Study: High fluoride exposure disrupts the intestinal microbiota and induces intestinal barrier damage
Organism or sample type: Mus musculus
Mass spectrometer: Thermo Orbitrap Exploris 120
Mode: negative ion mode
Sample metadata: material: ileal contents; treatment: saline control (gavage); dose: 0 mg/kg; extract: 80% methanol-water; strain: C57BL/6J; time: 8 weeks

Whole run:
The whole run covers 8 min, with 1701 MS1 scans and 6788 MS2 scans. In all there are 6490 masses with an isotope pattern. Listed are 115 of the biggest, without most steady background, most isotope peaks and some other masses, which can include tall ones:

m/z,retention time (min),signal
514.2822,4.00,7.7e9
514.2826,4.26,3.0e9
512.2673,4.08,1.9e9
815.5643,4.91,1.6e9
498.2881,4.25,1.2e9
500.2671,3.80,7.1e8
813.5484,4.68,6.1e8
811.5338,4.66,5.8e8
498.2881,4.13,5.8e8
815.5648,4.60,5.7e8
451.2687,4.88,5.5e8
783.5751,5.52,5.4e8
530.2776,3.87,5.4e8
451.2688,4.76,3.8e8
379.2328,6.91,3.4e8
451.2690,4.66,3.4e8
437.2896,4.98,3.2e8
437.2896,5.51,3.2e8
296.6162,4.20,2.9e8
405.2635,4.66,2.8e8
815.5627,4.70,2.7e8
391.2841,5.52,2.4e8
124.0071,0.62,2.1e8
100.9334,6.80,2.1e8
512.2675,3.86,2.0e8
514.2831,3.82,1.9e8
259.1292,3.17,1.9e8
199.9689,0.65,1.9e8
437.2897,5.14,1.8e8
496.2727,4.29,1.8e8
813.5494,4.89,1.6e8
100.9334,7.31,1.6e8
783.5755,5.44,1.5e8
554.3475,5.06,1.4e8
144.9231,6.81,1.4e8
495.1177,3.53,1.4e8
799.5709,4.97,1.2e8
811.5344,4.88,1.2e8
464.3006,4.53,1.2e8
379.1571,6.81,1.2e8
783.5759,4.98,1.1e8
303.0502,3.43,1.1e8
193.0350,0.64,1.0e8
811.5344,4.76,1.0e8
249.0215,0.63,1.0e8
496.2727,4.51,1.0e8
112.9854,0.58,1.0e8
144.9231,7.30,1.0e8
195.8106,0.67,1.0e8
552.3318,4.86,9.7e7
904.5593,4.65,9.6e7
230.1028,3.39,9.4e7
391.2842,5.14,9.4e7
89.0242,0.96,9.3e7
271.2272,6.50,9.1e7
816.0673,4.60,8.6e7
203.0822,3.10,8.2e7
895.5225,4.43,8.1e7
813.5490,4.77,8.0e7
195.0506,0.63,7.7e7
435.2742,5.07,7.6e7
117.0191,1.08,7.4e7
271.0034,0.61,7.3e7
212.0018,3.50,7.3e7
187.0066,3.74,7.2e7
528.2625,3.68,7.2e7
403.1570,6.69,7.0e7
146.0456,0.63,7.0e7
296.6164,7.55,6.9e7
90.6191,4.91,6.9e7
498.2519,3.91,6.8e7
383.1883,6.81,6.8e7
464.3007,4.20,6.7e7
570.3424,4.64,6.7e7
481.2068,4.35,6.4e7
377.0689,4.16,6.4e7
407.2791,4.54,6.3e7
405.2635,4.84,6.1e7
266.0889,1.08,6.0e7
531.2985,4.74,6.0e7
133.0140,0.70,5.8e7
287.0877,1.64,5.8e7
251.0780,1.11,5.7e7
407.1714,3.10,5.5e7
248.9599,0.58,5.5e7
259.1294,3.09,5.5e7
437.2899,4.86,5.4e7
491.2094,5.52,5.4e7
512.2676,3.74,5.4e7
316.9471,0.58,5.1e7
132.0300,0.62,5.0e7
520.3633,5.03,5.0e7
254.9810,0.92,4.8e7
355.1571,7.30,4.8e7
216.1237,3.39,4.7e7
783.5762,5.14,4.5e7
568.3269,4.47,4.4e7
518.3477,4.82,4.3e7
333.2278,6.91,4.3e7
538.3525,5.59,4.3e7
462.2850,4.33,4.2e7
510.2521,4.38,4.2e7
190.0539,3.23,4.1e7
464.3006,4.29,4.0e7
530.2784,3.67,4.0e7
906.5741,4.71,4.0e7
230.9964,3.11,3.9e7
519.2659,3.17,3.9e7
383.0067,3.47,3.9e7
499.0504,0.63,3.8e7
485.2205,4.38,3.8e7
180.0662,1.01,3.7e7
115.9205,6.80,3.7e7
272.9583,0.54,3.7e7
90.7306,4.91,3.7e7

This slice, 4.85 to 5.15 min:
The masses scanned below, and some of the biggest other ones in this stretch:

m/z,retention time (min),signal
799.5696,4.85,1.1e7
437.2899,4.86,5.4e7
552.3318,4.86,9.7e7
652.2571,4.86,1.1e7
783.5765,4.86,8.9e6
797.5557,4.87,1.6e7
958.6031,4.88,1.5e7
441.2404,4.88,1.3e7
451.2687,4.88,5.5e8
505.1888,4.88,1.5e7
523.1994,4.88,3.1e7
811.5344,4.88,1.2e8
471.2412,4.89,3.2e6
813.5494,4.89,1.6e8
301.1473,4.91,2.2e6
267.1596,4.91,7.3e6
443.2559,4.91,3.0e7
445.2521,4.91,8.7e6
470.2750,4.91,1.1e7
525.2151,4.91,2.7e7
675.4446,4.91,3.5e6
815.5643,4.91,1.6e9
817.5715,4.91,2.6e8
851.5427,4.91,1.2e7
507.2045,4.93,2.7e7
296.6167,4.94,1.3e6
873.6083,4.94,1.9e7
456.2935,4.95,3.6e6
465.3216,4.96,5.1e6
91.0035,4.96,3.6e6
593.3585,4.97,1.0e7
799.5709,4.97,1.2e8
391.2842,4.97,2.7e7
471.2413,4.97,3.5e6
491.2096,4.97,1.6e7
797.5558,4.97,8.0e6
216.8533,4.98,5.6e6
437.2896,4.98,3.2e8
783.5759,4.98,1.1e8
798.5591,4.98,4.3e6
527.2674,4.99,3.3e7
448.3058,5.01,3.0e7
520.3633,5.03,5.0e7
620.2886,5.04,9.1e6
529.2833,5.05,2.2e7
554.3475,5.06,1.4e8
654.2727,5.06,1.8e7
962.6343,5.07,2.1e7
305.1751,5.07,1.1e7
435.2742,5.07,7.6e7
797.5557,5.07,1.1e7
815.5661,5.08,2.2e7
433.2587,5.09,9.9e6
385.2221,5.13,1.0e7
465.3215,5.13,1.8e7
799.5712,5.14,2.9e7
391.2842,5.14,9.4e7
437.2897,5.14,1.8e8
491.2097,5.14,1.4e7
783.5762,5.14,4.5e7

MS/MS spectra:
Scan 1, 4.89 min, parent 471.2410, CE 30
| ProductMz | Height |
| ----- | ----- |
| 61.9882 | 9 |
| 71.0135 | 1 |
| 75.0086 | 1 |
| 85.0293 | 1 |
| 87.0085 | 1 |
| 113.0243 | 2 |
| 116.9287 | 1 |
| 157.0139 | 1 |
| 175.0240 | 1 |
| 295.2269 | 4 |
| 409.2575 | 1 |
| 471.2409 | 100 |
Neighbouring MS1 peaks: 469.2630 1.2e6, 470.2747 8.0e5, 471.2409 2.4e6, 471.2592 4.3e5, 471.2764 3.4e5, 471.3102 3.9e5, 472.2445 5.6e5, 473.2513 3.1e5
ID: Ion formula C24H39O7S-; adduct and structure open. This scan alone may not settle the call.

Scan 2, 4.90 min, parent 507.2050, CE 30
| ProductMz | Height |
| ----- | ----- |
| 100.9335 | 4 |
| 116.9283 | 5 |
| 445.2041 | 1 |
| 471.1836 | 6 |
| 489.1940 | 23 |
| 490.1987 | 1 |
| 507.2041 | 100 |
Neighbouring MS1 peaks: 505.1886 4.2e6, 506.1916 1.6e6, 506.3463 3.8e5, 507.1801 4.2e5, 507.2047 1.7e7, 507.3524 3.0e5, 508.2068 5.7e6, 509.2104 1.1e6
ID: Precursor loses H2O to 489.1940, 2 H2O to 471.1836. Candidate ion formulas, none certain: C26H35O8S-, score 0.81. Top candidate: [M-H]- of C26H36O8S. Assuming C26H35O8S-: assigned product ions: 489.1940 C26H33O7S-, 471.1836 C26H31O6S-, 445.2041 C25H33O5S-. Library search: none.

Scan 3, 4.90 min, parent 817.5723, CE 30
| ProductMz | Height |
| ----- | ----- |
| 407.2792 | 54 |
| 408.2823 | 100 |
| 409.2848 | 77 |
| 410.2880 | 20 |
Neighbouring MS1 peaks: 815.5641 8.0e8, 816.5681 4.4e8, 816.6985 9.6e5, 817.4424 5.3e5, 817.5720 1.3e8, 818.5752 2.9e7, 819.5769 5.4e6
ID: Ion formula C48H79O10-; adduct and structure open. The selected precursor is its M+2 isotope peak. Confidence 0.96.

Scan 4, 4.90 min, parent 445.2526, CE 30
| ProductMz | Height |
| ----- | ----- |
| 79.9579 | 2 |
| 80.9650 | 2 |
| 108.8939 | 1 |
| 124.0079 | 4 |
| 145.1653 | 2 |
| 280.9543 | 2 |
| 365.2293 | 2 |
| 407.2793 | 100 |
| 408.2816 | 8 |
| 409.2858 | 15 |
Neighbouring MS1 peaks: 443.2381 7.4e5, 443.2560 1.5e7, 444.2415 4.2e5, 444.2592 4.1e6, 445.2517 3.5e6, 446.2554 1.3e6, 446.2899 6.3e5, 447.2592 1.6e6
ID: Tentatively cholic acid, CC(CCC(=O)O)C1CCC2C3C(O)CC4CC(O)CCC4(C)C3CC(O)C12C or a related isomer (C24H40O5, [M+Cl]-). The selected precursor is its M+2 isotope peak. Confidence 0.66.

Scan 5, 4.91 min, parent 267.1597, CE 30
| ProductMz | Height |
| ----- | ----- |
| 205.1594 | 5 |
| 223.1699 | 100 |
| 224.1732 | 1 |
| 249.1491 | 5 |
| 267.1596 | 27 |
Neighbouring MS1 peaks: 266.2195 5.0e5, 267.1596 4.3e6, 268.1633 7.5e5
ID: Likely formula C15H24O4 ([M-H]-, ion C15H23O4-). Confidence 0.99.
Assigned peaks: 205.1594 = C14H21O- (loss of CH2O3) | 223.1699 = C14H23O2- (loss of CO2) | 249.1491 = C15H21O3- (loss of H2O) | 267.1596 = C15H23O4- precursor

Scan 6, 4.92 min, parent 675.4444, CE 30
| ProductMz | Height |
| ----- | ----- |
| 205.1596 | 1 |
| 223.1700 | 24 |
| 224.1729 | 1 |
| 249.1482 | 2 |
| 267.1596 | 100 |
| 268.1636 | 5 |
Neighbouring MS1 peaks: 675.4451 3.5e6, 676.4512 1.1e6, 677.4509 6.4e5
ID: No confident formula. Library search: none.

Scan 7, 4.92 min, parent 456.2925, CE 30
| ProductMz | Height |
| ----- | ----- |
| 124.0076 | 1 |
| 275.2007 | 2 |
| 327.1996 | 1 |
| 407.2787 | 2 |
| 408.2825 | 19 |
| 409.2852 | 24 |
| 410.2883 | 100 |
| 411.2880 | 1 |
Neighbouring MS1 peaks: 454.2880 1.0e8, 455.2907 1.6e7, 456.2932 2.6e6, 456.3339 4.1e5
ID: Precursor loses CH2O2 to 410.2883. Candidate ion formulas, none certain: C28H42NO2S-, score 0.40. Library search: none.

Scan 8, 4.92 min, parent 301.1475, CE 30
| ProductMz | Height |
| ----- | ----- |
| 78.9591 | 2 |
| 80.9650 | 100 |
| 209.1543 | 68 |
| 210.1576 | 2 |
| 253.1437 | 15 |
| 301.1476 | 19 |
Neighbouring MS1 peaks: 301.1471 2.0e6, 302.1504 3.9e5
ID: Precursor loses CH4S to 253.1437. Candidate ion formulas, none certain: C15H25O4S-, score 0.80. Top candidate: [M-H]- of C15H26O4S. Assuming C15H25O4S-: assigned product ions: 253.1437 C14H21O4-, 209.1543 C13H21O2-, 80.9650 HO3S-. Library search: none.

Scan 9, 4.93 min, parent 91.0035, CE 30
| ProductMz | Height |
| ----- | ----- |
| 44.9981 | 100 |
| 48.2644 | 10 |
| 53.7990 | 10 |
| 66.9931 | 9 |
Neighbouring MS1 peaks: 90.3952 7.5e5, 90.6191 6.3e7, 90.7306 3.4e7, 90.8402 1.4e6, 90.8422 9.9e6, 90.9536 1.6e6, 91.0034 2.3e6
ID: Ion formula C2H3O4-; adduct and structure open. Confidence 0.91. The spectrum may be mixed.
Assigned peaks: 44.9981 = CHO2- (loss of CH2O2)

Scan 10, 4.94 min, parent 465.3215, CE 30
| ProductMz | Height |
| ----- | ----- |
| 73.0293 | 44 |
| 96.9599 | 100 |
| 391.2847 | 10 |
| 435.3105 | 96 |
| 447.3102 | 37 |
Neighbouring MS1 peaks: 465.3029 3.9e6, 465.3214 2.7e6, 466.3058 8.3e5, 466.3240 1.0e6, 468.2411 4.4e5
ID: Best ion formula, uncertain: C27H45O6-. Confidence 0.75. Likely class: Steroids and steroid derivatives. The spectrum may be mixed.
Assigned peaks: 73.0293 = C3H5O2- | 391.2847 = C24H39O4- (loss of C3H6O2) | 435.3105 = C26H43O5- (loss of CH2O) | 447.3102 = C27H43O5- (loss of H2O)

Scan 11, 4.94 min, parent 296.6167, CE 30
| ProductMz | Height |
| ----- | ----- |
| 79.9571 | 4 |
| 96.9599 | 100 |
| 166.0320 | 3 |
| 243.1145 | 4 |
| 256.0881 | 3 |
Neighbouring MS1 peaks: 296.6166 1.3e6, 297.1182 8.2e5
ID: Reads as multiply charged ion. This ion alone may not settle the call. Confidence 0.90.

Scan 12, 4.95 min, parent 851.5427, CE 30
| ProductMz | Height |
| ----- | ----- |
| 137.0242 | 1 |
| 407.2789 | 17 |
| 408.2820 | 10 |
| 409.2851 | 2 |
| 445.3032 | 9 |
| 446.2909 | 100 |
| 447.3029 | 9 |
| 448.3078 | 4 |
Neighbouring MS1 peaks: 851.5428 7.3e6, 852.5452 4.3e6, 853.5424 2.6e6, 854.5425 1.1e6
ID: Ion formula C48H80ClO10-; adduct and structure open. This ion alone may not settle the call.

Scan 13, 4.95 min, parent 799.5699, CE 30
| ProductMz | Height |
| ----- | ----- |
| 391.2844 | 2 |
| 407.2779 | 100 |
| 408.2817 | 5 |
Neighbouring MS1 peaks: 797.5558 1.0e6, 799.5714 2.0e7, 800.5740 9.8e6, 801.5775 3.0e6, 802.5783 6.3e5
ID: Best ion formula, uncertain: C48H79O9-.

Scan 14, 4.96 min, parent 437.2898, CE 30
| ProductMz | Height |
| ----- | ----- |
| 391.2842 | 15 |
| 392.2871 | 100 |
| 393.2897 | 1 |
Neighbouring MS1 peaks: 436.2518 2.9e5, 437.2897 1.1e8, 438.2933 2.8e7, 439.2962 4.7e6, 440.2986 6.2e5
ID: Best ion formula, uncertain: C25H41O6-. Much of the strong signal is not assigned to this ion.

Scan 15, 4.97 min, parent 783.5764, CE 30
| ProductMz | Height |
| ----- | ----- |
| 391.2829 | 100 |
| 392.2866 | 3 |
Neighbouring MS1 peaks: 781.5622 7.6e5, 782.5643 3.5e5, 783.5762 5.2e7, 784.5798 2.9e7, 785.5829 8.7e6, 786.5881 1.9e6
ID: Appears at about the same time as scan 14, and the two masses fit one molecule, C24H40O4, as [M+HCOO]- there and [2M-H]- here. So this ion is probably C48H79O8-.

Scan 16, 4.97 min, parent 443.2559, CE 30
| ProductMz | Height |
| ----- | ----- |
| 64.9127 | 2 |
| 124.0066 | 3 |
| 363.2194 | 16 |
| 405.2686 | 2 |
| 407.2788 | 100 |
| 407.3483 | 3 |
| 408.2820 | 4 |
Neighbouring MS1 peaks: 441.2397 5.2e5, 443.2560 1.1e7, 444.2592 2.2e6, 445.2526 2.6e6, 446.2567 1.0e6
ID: [M+Cl]- of C24H40O5; best candidate, uncertain: cholic acid, CC(CCC(=O)O)C1CCC2C3C(O)CC4CC(O)CCC4(C)C3CC(O)C12C. Confidence 0.62. Likely class: Steroids and steroid derivatives.
Assigned peaks: 407.2788 = C24H39O5- (loss of HCl)
Structure candidates for C24H40O5 [M+Cl]-, most likely first: cholic acid, CC(CCC(=O)O)C1CCC2C3C(O)CC4CC(O)CCC4(C)C3CC(O)C12C, p=62% | 3alpha,11beta,12beta-Trihydroxy-5beta-cholan-24-oic Acid, CC(CCC(=O)O)C1CCC2C3CCC4CC(O)CCC4(C)C3C(O)C(O)C12C, p=7% | Muricholic acid, CC(CCC(=O)O)C1CCC2C3C(O)C(O)C4CC(O)CCC4(C)C3CCC12C, p=7% | 1,3,12-Trihydroxycholan-24-oic acid, CC(CCC(=O)O)C1CCC2C3CCC4CC(O)CC(O)C4(C)C3CC(O)C12C, p=5% | CC(CCC(=O)O)C1CCC2C3C(O)CC4CC(O)CCC4(C)C3C(O)CC12C, p=4% | something else, p=15%

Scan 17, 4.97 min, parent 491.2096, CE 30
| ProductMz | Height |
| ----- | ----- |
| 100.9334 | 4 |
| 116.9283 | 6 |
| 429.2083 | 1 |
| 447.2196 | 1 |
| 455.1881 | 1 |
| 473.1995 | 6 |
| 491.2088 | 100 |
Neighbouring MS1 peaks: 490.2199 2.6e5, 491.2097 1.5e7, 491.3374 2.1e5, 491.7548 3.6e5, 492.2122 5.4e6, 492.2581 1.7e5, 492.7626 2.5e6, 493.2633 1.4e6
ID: Precursor loses H2O to 473.1995, CO2 to 447.2196. No confident formula. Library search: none.

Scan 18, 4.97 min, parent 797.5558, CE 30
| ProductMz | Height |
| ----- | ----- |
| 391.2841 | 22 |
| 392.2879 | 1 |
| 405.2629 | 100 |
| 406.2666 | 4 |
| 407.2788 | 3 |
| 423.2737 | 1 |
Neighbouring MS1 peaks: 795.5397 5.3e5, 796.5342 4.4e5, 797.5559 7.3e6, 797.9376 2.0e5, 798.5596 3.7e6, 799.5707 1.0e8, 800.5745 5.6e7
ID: Best ion formula, uncertain: C48H77O9-. Confidence 0.54.
Assigned peaks: 391.2841 = C24H39O4- | 405.2629 = C24H37O5-

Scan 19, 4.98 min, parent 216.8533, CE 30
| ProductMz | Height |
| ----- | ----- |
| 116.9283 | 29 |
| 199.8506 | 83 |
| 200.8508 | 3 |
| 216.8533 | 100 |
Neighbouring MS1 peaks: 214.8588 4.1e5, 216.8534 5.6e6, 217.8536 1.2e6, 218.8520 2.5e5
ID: Reads as inorganic or metal-containing ion. Confidence 0.80.

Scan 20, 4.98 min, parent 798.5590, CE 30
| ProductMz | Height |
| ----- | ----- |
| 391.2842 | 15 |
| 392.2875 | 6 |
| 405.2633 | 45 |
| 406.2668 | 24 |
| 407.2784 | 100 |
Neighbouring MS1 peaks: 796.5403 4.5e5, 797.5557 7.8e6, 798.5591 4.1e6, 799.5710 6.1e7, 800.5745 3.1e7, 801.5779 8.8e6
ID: Likely formula C48H78O9 ([M-H]-, ion C48H77O9-). Confidence 0.87. Likely class: Steroids and steroid derivatives. The selected precursor is its M+1 isotope peak.

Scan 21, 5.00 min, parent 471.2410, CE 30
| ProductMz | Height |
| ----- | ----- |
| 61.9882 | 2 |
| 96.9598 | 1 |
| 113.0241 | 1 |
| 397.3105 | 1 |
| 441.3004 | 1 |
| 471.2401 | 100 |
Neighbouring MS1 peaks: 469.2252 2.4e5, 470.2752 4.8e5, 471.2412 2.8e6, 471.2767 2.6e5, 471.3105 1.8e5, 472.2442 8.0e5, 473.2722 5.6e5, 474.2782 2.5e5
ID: Ion formula C24H39O7S-; adduct and structure open. This scan alone may not settle the call.

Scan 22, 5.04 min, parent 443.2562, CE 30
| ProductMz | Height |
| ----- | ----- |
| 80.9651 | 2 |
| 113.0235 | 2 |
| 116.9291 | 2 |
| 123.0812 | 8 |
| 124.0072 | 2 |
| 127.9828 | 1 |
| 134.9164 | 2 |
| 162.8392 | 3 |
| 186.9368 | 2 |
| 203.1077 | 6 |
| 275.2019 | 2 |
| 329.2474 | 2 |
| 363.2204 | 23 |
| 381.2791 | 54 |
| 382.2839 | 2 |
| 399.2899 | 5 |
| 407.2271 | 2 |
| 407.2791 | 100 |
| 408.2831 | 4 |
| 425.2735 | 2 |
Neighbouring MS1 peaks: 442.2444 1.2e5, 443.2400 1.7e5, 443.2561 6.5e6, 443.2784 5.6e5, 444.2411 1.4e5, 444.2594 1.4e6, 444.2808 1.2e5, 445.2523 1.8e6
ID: [M+Cl]- of C24H40O5: cholic acid, CC(CCC(=O)O)C1CCC2C3C(O)CC4CC(O)CCC4(C)C3CC(O)C12C, or an isomer much like it. Confidence 0.94.
Assigned peaks: 123.0812 = C8H11O- | 203.1077 = C13H15O2- | 407.2791 = C24H39O5- (loss of HCl)
Structure candidates for C24H40O5 [M+Cl]-, most likely first: cholic acid, CC(CCC(=O)O)C1CCC2C3C(O)CC4CC(O)CCC4(C)C3CC(O)C12C, p=12% | something else, p=88%

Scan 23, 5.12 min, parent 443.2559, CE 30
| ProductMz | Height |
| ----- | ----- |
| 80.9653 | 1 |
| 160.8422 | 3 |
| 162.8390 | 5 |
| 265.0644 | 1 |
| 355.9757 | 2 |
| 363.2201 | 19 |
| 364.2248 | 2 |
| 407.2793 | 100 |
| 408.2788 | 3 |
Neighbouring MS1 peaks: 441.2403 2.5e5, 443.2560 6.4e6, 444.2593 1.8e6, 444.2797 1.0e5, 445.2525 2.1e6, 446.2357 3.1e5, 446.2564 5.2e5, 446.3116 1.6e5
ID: [M+Cl]- of C24H40O5; best candidate, uncertain: cholic acid, CC(CCC(=O)O)C1CCC2C3C(O)CC4CC(O)CCC4(C)C3CC(O)C12C. Confidence 0.62. Likely class: Steroids and steroid derivatives.
Assigned peaks: 407.2793 = C24H39O5- (loss of HCl)
Structure candidates for C24H40O5 [M+Cl]-, most likely first: cholic acid, CC(CCC(=O)O)C1CCC2C3C(O)CC4CC(O)CCC4(C)C3CC(O)C12C, p=62% | 3alpha,11beta,12beta-Trihydroxy-5beta-cholan-24-oic Acid, CC(CCC(=O)O)C1CCC2C3CCC4CC(O)CCC4(C)C3C(O)C(O)C12C, p=7% | Muricholic acid, CC(CCC(=O)O)C1CCC2C3C(O)C(O)C4CC(O)CCC4(C)C3CCC12C, p=7% | 1,3,12-Trihydroxycholan-24-oic acid, CC(CCC(=O)O)C1CCC2C3CCC4CC(O)CC(O)C4(C)C3CC(O)C12C, p=5% | CC(CCC(=O)O)C1CCC2C3C(O)CC4CC(O)CCC4(C)C3C(O)CC12C, p=4% | something else, p=15%

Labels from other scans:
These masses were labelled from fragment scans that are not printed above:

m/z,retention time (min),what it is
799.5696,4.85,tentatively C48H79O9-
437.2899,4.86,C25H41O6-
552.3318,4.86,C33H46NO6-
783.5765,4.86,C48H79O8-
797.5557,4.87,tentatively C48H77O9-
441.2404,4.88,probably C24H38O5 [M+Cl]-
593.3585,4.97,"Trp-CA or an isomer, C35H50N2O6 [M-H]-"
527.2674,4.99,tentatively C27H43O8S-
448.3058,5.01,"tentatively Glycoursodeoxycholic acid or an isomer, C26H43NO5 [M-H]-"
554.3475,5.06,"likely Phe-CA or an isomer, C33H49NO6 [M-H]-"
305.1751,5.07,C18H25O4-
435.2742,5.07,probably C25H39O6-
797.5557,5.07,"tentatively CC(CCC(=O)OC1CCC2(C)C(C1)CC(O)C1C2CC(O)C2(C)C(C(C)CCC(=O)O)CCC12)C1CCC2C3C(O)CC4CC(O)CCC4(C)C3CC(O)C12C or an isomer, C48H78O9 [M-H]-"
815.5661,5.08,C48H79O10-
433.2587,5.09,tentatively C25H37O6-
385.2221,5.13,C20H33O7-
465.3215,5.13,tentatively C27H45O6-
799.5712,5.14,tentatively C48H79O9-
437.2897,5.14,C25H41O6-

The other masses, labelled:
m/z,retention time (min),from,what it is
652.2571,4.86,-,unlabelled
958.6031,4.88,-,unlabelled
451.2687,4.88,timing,probably [M+HCOO]- of the molecule that gives 441.2404 (C24H38O5)
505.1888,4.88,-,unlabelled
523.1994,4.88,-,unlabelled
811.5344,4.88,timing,probably [2M-H]- of the molecule that gives 441.2404 (C24H38O5)
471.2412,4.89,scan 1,probably C24H39O7S-
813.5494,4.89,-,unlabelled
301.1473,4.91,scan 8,unlabelled
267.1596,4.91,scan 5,probably C15H24O4 [M-H]-
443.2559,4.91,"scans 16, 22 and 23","cholic acid or an isomer, C24H40O5 [M+Cl]-"
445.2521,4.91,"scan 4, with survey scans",probably an isotope peak of 443.2559
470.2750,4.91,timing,probably [M+NO3]- of the molecule that gives 443.2559 (cholic acid or an isomer)
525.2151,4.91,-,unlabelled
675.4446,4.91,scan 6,unlabelled
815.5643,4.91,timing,probably [2M-H]- of the molecule that gives 443.2559 (cholic acid or an isomer)
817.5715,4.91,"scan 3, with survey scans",probably an isotope peak of 815.5643
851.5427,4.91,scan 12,probably C48H80ClO10-
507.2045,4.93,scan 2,unlabelled
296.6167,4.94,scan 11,probably a multiply charged ion
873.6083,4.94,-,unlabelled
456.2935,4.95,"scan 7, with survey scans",probably an isotope peak of 453.2845
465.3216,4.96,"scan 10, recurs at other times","tentatively C27H45O6- (the spectrum may be mixed) (perhaps background, or a peak's tail)"
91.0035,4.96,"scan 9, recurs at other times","C2H3O4- (the spectrum may be mixed) (perhaps background, or a peak's tail)"
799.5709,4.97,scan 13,tentatively C48H79O9-
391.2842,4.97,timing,probably [M-H]- of the molecule that gives 437.2896 (tentatively C24H40O4)
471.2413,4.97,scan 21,probably C24H39O7S-
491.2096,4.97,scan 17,unlabelled
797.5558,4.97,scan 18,tentatively C48H77O9-
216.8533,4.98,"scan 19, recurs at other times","probably an inorganic or metal-containing ion (perhaps background, or a peak's tail)"
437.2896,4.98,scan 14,"tentatively C25H41O6- (the spectrum may be mixed), which with 391.2842 and 783.5759 fits [M+HCOO]- of C24H40O4"
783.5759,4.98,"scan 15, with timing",probably [2M-H]- of the molecule that gives 437.2896 (tentatively C24H40O4)
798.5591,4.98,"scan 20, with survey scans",probably an isotope peak of 797.5558
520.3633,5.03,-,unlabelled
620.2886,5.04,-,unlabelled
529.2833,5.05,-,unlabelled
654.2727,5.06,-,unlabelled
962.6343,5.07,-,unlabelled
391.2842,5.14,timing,probably [M-H]- of the molecule that gives 437.2897 (C24H40O4)
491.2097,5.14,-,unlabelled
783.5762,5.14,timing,probably [2M-H]- of the molecule that gives 437.2897 (C24H40O4)

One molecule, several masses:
- At 4.88 min, 3 masses probably come from one molecule, C24H38O5: 441.2404 [M+Cl]-, 451.2687 [M+HCOO]- and 811.5344 [2M-H]-.
- At 4.91 min, 3 masses probably come from one molecule, cholic acid or an isomer (C24H40O5): 443.2559 [M+Cl]-, 470.2750 [M+NO3]- and 815.5643 [2M-H]-.
- At 4.98 min, 3 masses probably come from one molecule, C24H40O4: 437.2896 [M+HCOO]-, 391.2842 [M-H]- and 783.5759 [2M-H]-.
- At 5.14 min, 3 masses probably come from one molecule, C24H40O4: 437.2897 [M+HCOO]-, 391.2842 [M-H]- and 783.5762 [2M-H]-.